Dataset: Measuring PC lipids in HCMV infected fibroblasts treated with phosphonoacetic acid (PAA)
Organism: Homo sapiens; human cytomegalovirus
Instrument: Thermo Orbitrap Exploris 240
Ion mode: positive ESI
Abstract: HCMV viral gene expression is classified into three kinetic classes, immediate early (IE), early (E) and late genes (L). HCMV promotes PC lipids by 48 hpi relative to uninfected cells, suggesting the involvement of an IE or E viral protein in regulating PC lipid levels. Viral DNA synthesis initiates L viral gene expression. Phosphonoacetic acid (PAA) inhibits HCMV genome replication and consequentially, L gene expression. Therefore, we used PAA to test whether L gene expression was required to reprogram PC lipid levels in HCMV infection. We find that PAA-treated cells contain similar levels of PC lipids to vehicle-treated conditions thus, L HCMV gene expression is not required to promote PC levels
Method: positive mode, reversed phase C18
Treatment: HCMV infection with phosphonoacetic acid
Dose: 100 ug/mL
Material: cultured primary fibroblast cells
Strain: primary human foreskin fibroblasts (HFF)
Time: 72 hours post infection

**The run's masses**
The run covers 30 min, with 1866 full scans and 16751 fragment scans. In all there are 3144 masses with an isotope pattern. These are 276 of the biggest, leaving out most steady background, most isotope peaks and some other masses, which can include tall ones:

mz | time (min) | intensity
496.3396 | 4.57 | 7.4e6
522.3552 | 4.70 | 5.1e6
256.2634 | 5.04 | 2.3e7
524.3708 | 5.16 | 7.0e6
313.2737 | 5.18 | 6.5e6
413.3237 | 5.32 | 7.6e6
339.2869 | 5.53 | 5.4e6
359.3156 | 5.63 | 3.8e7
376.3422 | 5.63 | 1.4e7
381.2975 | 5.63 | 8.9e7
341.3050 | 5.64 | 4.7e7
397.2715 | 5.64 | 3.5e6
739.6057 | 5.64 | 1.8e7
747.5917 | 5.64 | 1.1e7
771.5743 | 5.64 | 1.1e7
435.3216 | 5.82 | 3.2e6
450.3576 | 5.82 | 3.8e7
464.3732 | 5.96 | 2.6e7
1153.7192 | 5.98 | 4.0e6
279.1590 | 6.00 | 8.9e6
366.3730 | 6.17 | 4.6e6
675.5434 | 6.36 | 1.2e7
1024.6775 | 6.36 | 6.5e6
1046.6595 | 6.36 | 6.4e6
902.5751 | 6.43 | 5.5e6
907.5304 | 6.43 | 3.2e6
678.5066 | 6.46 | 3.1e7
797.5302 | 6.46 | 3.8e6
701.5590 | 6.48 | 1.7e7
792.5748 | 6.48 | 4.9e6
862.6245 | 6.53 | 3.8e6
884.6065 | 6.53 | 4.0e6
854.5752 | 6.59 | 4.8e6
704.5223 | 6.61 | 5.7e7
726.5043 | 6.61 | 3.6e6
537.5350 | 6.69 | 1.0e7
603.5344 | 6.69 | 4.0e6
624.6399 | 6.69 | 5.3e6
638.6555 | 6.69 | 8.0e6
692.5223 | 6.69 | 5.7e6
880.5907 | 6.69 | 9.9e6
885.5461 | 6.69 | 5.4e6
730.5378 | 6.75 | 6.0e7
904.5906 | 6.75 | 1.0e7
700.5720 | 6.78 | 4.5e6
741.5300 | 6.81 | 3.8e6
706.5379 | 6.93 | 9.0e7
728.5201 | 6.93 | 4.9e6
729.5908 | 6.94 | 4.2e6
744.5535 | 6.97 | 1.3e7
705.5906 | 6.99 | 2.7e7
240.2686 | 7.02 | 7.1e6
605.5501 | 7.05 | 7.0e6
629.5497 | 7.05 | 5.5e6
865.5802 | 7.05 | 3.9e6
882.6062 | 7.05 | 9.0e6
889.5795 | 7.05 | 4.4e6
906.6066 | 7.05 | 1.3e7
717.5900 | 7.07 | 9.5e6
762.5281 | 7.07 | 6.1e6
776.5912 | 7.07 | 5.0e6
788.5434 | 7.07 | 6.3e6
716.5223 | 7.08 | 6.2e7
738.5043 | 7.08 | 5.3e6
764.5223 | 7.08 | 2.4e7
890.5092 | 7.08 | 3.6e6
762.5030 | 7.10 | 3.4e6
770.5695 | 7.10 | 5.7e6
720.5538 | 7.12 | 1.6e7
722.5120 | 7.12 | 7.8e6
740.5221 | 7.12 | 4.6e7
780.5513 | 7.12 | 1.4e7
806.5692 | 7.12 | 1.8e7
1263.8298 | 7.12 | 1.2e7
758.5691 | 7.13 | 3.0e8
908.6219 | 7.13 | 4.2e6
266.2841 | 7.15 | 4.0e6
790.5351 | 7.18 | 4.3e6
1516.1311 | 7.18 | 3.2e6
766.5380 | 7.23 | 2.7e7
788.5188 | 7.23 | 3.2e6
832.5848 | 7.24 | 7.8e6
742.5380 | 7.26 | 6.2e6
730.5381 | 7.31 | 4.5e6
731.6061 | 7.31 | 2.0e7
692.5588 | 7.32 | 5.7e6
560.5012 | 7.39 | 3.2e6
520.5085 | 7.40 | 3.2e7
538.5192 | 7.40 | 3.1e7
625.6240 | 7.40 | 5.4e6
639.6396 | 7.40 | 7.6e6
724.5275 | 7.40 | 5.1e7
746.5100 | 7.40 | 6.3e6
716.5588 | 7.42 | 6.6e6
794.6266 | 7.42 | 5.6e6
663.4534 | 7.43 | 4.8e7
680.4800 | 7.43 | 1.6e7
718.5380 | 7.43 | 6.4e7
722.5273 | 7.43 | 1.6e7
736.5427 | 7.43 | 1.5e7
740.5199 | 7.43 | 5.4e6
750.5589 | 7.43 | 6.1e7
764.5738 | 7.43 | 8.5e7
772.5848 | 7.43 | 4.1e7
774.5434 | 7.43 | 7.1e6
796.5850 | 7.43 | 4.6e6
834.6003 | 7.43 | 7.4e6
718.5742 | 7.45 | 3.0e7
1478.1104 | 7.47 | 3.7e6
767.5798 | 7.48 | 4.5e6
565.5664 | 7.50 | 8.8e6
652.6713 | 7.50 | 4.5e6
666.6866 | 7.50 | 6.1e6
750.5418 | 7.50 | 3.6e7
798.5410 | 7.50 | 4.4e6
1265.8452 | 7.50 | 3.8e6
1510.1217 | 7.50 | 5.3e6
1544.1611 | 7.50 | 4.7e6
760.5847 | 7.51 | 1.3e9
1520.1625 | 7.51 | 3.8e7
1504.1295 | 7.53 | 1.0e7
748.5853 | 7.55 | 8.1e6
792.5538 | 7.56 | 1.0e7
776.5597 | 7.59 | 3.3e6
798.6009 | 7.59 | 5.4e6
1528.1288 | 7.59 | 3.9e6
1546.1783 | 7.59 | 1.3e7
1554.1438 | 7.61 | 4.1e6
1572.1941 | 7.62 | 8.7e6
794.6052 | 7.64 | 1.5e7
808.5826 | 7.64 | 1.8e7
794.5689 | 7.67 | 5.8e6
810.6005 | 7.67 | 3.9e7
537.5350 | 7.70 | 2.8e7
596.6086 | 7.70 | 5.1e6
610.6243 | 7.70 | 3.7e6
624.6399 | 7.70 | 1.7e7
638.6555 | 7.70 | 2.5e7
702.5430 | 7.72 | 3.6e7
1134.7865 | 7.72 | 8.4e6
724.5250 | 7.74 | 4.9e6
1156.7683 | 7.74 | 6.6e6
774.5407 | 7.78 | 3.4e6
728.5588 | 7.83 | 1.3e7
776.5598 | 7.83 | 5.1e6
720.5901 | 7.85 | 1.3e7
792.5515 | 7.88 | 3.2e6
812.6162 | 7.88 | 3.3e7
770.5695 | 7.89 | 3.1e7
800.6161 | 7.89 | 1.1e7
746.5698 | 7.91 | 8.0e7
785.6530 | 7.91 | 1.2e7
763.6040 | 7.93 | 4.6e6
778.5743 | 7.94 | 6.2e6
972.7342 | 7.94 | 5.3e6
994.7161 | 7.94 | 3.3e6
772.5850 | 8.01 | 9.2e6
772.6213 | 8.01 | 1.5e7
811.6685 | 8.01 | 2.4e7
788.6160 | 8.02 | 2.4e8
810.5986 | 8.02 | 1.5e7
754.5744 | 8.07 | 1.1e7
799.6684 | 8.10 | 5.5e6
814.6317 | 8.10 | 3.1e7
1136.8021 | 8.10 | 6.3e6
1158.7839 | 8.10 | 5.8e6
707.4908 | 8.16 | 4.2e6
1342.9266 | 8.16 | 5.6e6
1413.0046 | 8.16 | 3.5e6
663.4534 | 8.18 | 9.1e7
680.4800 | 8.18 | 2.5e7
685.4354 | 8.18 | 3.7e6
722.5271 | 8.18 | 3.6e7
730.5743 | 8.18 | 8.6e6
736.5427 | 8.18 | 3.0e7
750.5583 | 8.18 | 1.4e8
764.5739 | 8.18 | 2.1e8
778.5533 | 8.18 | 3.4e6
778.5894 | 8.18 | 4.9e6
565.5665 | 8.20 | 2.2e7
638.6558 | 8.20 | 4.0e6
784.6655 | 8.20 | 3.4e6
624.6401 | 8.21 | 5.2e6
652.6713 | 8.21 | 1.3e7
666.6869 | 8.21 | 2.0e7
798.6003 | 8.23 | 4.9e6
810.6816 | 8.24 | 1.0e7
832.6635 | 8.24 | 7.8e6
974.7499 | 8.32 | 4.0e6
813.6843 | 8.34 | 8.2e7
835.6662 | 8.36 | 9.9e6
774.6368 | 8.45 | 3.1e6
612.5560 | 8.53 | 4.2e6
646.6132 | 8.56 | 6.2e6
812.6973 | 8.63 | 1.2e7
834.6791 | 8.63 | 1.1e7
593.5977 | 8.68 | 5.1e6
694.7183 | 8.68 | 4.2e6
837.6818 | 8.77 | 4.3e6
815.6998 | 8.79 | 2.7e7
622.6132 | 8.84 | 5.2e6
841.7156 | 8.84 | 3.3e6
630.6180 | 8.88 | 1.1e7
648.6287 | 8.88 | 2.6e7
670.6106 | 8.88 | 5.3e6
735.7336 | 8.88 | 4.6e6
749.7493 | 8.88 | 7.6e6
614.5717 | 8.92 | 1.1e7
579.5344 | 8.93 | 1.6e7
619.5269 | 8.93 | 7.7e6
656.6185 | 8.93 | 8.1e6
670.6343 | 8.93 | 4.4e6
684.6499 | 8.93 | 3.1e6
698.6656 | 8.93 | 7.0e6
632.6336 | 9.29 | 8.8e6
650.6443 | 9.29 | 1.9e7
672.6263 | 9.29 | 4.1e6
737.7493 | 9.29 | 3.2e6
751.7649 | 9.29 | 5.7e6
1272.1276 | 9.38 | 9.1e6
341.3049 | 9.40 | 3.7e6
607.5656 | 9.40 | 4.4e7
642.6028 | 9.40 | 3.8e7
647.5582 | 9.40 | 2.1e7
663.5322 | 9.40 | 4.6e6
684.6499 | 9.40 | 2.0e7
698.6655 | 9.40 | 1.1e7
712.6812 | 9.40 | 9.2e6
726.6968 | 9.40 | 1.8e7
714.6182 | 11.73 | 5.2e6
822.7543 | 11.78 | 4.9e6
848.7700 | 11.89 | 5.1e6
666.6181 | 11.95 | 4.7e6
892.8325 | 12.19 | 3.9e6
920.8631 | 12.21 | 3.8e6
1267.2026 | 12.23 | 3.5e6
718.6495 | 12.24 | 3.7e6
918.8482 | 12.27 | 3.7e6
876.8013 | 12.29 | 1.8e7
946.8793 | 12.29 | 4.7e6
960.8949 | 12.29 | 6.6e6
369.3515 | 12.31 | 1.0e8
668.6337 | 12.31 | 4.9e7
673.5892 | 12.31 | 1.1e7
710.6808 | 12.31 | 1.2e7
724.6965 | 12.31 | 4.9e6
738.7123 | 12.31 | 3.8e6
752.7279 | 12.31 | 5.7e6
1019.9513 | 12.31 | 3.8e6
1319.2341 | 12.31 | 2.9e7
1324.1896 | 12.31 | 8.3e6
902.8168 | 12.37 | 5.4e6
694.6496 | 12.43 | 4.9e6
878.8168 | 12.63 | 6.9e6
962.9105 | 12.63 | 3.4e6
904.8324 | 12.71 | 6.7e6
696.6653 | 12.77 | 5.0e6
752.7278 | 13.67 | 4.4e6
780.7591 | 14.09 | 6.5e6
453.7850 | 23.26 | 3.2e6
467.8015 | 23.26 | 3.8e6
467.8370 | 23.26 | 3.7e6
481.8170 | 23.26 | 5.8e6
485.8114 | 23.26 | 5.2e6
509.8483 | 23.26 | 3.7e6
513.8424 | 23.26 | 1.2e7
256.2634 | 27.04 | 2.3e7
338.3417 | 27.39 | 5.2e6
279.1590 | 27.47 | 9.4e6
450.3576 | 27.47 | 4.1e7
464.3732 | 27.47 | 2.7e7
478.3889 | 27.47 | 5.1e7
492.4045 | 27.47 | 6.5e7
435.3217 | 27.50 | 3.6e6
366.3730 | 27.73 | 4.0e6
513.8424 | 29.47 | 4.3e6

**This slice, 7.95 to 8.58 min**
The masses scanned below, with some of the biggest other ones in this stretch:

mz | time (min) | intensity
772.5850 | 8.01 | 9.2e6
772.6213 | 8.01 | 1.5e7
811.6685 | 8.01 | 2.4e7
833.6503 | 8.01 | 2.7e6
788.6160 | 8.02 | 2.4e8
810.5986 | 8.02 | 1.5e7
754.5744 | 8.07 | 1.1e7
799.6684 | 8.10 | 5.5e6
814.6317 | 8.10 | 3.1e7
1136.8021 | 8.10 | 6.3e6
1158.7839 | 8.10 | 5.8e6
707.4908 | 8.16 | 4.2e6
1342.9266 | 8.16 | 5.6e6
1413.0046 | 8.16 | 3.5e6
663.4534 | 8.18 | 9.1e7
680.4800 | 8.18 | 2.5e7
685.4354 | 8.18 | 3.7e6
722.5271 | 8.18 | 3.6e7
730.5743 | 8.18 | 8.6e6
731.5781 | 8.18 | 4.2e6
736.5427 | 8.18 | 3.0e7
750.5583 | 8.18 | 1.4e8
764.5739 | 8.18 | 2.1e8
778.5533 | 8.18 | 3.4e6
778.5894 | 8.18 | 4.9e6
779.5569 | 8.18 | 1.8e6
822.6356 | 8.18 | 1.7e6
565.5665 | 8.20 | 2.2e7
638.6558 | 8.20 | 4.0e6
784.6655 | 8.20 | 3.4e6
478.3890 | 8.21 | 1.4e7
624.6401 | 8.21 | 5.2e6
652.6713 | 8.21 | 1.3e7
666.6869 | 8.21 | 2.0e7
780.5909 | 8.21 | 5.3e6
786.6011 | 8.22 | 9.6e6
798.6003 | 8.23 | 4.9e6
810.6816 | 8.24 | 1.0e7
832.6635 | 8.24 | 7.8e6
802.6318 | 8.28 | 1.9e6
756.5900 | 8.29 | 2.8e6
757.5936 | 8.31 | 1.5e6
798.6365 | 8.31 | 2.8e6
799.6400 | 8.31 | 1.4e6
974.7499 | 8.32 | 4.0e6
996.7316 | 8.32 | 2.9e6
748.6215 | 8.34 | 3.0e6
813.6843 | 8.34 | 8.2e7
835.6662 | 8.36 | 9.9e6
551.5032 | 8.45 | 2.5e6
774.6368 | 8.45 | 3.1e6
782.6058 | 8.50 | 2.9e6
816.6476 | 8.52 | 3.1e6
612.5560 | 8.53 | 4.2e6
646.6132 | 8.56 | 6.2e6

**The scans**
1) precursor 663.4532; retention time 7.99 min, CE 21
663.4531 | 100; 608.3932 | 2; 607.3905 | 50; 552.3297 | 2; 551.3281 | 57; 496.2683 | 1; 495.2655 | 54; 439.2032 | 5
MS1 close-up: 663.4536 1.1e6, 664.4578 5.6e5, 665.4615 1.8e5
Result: [M+H]+ of C42H63O4P, probably Tris(2,4-di-tert-butylphenyl)phosphate, CC(C)(C)c1ccc(OP(=O)(Oc2ccc(C(C)(C)C)cc2C(C)(C)C)Oc2ccc(C(C)(C)C)cc2C(C)(C)C)c(C(C)(C)C)c1. Confidence 0.81.
Structure candidates for C42H63O4P [M+H]+, most likely first: Tris(2,4-di-tert-butylphenyl)phosphate, CC(C)(C)c1ccc(OP(=O)(Oc2ccc(C(C)(C)C)cc2C(C)(C)C)Oc2ccc(C(C)(C)C)cc2C(C)(C)C)c(C(C)(C)C)c1 0.81 | something else 0.19
Peaks: 439.2032 = C26H32O4P+ | 495.2655 = C30H40O4P+ | 551.3281 = C34H48O4P+ | 607.3905 = C38H56O4P+ (loss of C4H8) | 663.4531 = precursor

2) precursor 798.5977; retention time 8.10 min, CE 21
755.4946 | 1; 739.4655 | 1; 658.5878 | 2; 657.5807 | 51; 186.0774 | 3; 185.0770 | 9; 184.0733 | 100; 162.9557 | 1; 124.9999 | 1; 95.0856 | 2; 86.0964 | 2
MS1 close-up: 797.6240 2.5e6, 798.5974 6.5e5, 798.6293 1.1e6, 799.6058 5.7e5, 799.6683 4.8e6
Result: Composition C45H85NO8P+; not identified further. Confidence 0.99.
Peaks: 184.0733 = C5H15NO4P+ | 657.5807 = C43H77O4+

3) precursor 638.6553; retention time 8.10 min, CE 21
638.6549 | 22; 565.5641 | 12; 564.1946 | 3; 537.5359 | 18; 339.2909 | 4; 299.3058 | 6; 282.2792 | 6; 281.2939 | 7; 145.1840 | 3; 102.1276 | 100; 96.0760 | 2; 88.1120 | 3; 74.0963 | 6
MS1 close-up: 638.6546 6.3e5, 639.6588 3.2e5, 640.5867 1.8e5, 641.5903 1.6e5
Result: Ranked ion formulas (unconfirmed): C40H84N3O2+ 0.38. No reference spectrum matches.

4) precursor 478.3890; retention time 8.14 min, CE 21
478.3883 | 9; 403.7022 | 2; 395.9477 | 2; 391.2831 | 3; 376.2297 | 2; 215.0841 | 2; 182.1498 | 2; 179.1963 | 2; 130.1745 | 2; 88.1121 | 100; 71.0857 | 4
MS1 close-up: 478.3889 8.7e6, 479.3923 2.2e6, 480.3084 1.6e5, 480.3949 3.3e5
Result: Tentative composition C29H52NO4+. Confidence 0.78.
Peaks: 71.0857 = C5H11+ | 88.1121 = C5H14N+ | 478.3883 = precursor

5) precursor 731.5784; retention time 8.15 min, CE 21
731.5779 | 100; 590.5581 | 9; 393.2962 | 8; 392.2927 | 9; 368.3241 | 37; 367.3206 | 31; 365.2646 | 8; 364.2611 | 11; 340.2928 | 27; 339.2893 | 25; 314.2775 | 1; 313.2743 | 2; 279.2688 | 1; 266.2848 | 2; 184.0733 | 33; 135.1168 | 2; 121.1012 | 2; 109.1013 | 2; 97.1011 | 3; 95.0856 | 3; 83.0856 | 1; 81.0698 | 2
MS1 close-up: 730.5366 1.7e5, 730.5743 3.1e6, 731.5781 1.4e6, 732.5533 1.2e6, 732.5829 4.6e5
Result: Composition C41H81NO7P+; not identified further. What was isolated is the M+1 isotope of that ion. Confidence 0.96.

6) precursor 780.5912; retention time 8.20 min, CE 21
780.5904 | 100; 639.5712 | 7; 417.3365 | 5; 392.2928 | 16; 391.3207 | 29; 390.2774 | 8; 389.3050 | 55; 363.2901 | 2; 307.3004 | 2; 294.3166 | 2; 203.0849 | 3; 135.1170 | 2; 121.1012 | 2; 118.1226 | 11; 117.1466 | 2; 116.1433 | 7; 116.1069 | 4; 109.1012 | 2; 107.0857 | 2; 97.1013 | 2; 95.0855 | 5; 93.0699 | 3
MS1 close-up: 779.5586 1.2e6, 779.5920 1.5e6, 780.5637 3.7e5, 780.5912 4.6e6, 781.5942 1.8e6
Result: Ion C45H83NO7P+, likely [M+H]+ of C45H82NO7P; structure open. Confidence 0.91. Likely class: Glycerophospholipids. A better scan would help confirm this.
Peaks: 93.0699 = C7H9+ | 95.0855 = C7H11+ | 116.1069 = C6H14NO+ | 116.1433 = C7H18N+ | 118.1226 = C6H16NO+ | 203.0849 = C16H11+ | 363.2901 = C23H39O3+ | 389.3050 = C25H41O3+ | 390.2774 = C20H41NO4P+ | 391.3207 = C25H43O3+ | 392.2928 = C20H43NO4P+ | 417.3365 = C27H45O3+ | 639.5712 = C43H75O3+ | 780.5904 = precursor

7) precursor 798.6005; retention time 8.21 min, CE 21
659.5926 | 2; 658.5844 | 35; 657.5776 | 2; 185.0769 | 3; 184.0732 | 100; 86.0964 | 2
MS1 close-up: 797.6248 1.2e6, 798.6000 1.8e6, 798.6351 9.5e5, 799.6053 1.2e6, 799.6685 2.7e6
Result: Tentative composition C45H85NO8P+. Confidence 0.89.
Peaks: 184.0732 = C5H15NO4P+

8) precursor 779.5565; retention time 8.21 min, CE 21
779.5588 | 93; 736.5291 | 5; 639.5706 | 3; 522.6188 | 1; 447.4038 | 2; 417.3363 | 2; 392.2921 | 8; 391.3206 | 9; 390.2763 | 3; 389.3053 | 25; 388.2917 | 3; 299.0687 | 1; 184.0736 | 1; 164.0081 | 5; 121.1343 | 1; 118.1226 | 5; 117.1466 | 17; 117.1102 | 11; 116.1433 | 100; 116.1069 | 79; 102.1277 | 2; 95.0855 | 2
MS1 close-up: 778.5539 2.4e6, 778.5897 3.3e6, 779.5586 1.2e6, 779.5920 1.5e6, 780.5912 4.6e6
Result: No confident formula. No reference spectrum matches. The spectrum may be mixed.

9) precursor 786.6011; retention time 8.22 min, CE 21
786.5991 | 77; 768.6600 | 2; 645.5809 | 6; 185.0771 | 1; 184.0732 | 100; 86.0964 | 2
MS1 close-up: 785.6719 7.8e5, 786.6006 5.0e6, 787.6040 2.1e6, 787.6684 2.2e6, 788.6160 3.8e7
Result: Composition C44H85NO8P+; not identified further. Confidence 1.00.
Peaks: 184.0732 = C5H15NO4P+ | 645.5809 = C42H77O4+ | 786.5991 = precursor

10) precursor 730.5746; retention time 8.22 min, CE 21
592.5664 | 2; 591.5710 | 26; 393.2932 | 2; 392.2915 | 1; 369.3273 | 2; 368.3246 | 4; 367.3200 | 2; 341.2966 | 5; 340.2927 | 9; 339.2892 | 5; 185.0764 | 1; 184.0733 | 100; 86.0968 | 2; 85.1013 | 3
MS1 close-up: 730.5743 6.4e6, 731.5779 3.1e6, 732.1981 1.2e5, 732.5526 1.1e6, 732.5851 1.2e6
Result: Composition C41H81NO7P+; not identified further. Confidence 0.98. Likely class: Glycerophospholipids.
Peaks: 184.0733 = C5H15NO4P+ | 339.2892 = C21H39O3+ | 591.5710 = C39H75O3+

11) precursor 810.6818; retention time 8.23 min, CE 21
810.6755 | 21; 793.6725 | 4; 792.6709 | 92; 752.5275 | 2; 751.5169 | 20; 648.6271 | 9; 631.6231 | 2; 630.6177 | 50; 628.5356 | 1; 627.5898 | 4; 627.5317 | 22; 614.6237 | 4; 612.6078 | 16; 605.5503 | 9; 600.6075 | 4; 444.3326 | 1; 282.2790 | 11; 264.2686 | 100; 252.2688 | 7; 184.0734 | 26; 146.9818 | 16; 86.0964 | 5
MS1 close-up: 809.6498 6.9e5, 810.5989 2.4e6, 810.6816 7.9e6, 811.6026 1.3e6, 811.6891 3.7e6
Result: [M+H]+ of HexCer 18:1;O2/24:1, C48H91NO8 (rule-based lipid annotation). Double-bond positions are not determined.
Peaks: 252.2688 = C17H34N+ | 264.2686 = C18H34N+ | 282.2790 = C18H36NO+ | 605.5503 = C39H73O4+ | 612.6078 = C42H78NO+ | 614.6237 = C42H80NO+ | 630.6177 = C42H80NO2+ | 648.6271 = C42H82NO3+ | 792.6709 = C48H90NO7+ (loss of H2O) | 810.6755 = precursor

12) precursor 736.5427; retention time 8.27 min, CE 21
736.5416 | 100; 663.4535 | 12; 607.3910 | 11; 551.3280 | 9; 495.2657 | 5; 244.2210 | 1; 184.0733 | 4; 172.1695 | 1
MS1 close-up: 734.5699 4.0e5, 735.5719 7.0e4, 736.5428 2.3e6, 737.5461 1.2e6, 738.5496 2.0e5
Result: Ranked ion formulas (unconfirmed): C46H75NO4P+ 0.38. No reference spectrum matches.

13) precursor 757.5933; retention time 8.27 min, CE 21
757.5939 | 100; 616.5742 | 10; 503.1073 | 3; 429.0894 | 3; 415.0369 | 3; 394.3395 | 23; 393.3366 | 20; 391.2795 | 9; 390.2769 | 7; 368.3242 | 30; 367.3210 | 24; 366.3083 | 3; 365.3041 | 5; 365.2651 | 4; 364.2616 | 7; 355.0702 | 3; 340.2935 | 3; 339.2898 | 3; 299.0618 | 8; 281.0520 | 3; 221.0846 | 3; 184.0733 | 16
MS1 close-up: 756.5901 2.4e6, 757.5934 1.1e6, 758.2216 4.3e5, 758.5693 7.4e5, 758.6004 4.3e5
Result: Composition C43H83NO7P+; not identified further. What was isolated is the M+1 isotope of that ion.

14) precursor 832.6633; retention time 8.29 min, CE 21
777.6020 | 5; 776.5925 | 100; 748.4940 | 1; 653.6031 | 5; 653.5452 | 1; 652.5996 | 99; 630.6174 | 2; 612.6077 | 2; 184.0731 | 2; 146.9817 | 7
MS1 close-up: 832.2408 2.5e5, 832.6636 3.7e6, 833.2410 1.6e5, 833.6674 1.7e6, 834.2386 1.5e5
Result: Appears at about the same time as scan 11, and together they fit one molecule, C48H91NO8, as [M+H]+ there and [M+Na]+ here. So this ion is probably C48H91NNaO8+.

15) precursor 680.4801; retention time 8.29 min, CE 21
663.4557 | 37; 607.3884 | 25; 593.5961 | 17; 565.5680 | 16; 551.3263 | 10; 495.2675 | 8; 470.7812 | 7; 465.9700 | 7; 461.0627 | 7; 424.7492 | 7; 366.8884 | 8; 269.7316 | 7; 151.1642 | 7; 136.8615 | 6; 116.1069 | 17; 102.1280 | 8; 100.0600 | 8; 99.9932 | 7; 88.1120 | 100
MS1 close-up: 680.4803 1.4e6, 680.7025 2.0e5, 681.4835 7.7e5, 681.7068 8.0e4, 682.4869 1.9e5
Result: This mass peaks at the same time as that of scan 1, and the two masses fit one molecule, C42H63O4P, as [M+H]+ there and [M+NH4]+ here. So this ion is probably C42H67NO4P+.

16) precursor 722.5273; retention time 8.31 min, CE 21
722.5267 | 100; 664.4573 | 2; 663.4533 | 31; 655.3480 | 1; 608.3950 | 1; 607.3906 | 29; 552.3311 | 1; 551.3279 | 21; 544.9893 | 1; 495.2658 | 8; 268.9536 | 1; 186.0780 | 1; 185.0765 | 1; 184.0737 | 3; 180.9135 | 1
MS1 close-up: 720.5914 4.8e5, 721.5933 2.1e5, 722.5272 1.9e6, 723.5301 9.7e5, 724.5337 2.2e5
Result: Mass differences fit C3H9N to 663.4533. Ranked ion formulas (unconfirmed): C45H73NO4P+ 0.44. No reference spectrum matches.

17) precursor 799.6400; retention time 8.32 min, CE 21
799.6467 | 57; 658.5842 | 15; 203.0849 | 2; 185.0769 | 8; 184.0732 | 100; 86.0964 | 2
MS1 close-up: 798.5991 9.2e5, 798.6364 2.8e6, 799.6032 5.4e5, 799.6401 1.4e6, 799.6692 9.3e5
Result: [M+H]+ of PC O-38:3, C46H88NO7P. What was isolated is the M+1 isotope of that ion. Confidence 0.93. The spectrum may be mixed.

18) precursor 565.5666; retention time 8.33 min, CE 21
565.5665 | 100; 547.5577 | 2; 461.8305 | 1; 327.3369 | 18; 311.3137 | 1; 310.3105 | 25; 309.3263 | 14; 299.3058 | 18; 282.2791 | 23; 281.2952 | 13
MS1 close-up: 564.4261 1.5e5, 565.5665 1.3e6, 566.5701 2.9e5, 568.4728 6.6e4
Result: Composition C36H73N2O2+; not identified further. Confidence 1.00.
Peaks: 281.2952 = C18H37N2+ | 282.2791 = C18H36NO+ | 299.3058 = C18H39N2O+ | 309.3263 = C20H41N2+ | 310.3105 = C20H40NO+ | 327.3369 = C20H43N2O+ | 565.5665 = precursor

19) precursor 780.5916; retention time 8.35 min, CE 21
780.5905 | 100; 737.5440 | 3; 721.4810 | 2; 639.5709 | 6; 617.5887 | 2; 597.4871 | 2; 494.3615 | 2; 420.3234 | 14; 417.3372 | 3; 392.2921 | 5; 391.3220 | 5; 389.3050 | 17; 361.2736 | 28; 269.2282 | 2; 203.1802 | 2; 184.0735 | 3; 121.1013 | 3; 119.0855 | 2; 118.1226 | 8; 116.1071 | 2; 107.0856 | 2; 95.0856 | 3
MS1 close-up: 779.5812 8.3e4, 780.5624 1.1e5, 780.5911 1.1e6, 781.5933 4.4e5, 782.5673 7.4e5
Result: Composition C45H83NO7P+; not identified further. Confidence 0.99. Likely class: Glycerophospholipids.
Peaks: 95.0856 = C7H11+ | 107.0856 = C8H11+ | 116.1071 = C6H14NO+ | 118.1226 = C6H16NO+ | 119.0855 = C9H11+ | 121.1013 = C9H13+ | 184.0735 = C5H15NO4P+ | 203.1802 = C15H23+ | 361.2736 = C23H37O3+ | 389.3050 = C25H41O3+ | 392.2921 = C20H43NO4P+ | 417.3372 = C27H45O3+ | 420.3234 = C22H47NO4P+ | 494.3615 = C25H53NO6P+ | 597.4871 = C39H65O4+ | 639.5709 = C43H75O3+ | 780.5905 = precursor

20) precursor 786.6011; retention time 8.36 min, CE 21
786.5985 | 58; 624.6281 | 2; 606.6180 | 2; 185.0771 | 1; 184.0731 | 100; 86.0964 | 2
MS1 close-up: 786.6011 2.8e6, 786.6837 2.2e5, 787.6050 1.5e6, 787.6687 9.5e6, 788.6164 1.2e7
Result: phosphatidylcholine; PC 36:2; C44H84NO8P; [M+H]+.
Peaks: 184.0731 = C5H15NO4P+ | 786.5985 = precursor

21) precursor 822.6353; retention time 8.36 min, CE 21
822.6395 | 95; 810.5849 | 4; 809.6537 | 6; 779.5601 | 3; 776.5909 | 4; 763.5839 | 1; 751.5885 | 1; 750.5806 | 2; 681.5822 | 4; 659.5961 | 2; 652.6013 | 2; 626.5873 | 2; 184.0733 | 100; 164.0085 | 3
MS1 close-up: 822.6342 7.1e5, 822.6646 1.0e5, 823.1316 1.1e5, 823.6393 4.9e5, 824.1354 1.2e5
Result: [M+H]+ of PC O-40:5, C48H88NO7P (rule-based lipid annotation).
Peaks: 184.0733 = C5H15NO4P+ | 822.6395 = precursor

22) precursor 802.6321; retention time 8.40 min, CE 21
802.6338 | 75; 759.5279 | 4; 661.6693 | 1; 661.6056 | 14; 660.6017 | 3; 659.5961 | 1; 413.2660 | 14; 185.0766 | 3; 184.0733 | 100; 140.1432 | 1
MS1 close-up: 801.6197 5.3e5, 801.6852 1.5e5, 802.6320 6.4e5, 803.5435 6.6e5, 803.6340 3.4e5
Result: Composition C45H89NO8P+; not identified further. Confidence 0.99.
Peaks: 184.0733 = C5H15NO4P+ | 413.2660 = C19H42O7P+ | 802.6338 = precursor

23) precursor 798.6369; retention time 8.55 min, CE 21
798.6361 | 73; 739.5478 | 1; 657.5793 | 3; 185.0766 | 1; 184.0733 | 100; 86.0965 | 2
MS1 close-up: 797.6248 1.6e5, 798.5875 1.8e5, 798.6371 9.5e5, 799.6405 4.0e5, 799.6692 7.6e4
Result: Lipid: PC O-38:3 (C46H88NO7P, [M+H]+). Only the total of carbons and double bonds is known.
Peaks: 184.0733 = C5H15NO4P+ | 798.6361 = precursor

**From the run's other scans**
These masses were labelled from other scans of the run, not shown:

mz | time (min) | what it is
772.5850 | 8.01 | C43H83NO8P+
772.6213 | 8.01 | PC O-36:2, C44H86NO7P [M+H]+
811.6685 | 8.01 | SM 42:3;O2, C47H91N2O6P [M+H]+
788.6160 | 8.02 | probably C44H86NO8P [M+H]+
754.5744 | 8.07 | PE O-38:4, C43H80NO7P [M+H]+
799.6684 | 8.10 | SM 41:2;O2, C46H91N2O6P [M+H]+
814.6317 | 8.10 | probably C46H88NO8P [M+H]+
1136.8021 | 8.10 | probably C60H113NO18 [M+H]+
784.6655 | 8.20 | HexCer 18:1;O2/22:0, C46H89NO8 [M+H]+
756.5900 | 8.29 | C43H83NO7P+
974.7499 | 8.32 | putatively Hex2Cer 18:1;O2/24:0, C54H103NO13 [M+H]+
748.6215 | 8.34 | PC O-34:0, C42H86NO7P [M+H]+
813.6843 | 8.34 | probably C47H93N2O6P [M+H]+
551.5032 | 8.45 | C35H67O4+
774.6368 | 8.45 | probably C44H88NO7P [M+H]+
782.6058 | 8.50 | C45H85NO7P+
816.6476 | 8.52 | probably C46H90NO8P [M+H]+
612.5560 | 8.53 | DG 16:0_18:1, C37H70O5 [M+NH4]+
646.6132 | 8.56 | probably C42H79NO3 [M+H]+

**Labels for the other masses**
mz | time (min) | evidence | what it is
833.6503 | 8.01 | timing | probably [M+Na]+ of the molecule that gives 811.6685 (SM 42:3;O2)
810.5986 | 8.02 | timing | probably [M+Na]+ of the molecule that gives 788.6160 (C44H86NO8P)
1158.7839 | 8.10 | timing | probably [M+Na]+ of the molecule that gives 1136.8021 (C60H113NO18)
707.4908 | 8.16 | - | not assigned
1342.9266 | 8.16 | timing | probably [2M+NH4]+ of the molecule that gives 663.4534 (likely Tris(2,4-di-tert-butylphenyl)phosphate), usually a lab contaminant
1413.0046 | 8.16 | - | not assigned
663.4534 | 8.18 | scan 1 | likely Tris(2,4-di-tert-butylphenyl)phosphate, C42H63O4P [M+H]+, usually a lab contaminant
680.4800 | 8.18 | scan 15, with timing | probably [M+NH4]+ of the molecule that gives 663.4534 (likely Tris(2,4-di-tert-butylphenyl)phosphate), usually a lab contaminant
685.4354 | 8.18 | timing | probably [M+Na]+ of the molecule that gives 663.4534 (likely Tris(2,4-di-tert-butylphenyl)phosphate), usually a lab contaminant
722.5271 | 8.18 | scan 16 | not assigned
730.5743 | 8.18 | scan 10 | C41H81NO7P+
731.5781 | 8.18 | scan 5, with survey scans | probably an isotope peak of 730.5743
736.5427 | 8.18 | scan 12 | not assigned
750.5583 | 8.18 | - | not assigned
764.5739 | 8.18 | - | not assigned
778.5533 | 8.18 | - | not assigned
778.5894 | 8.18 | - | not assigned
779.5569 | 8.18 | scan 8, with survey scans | probably an isotope peak of 778.5533
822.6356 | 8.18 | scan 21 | PC O-40:5, C48H88NO7P [M+H]+
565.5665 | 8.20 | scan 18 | C36H73N2O2+
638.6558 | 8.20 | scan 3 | not assigned
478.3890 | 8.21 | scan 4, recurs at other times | tentatively C29H52NO4+ (perhaps background, or a peak's tail)
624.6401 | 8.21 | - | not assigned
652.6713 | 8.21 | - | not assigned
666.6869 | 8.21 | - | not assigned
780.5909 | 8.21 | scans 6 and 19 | probably C45H82NO7P [M+H]+
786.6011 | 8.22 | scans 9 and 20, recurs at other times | PC 36:2, C44H84NO8P [M+H]+ (perhaps background, or a peak's tail)
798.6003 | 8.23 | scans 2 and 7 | C45H85NO8P+
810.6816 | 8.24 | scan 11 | HexCer 18:1;O2/24:1, C48H91NO8 [M+H]+
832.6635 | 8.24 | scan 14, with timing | probably [M+Na]+ of the molecule that gives 810.6816 (HexCer 18:1;O2/24:1)
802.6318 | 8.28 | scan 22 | C45H89NO8P+
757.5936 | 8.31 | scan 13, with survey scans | probably an isotope peak of 756.5900
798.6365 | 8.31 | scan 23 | PC O-38:3, C46H88NO7P [M+H]+
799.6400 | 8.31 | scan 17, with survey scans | probably an isotope peak of 798.6365
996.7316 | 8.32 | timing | probably [M+Na]+ of the molecule that gives 974.7499 (putatively Hex2Cer 18:1;O2/24:0)
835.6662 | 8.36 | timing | probably [M+Na]+ of the molecule that gives 813.6843 (C47H93N2O6P)

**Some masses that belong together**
- At 8.01 min, 2 masses probably come from one molecule, SM 42:3;O2 (C47H91N2O6P): 811.6685 [M+H]+ and 833.6503 [M+Na]+.
- At 8.02 min, 2 masses probably come from one molecule, C44H86NO8P: 788.6160 [M+H]+ and 810.5986 [M+Na]+.
- At 8.10 min, 2 masses probably come from one molecule, C60H113NO18: 1136.8021 [M+H]+ and 1158.7839 [M+Na]+.
- At 8.18 min, 4 masses probably come from one molecule, likely Tris(2,4-di-tert-butylphenyl)phosphate (C42H63O4P), usually a lab contaminant: 663.4534 [M+H]+, 685.4354 [M+Na]+, 680.4800 [M+NH4]+ and 1342.9266 [2M+NH4]+.
- At 8.24 min, 2 masses probably come from one molecule, HexCer 18:1;O2/24:1 (C48H91NO8): 810.6816 [M+H]+ and 832.6635 [M+Na]+.
- At 8.32 min, 2 masses probably come from one molecule, putatively Hex2Cer 18:1;O2/24:0 (C54H103NO13): 974.7499 [M+H]+ and 996.7316 [M+Na]+.
- At 8.34 min, 2 masses probably come from one molecule, C47H93N2O6P: 813.6843 [M+H]+ and 835.6662 [M+Na]+.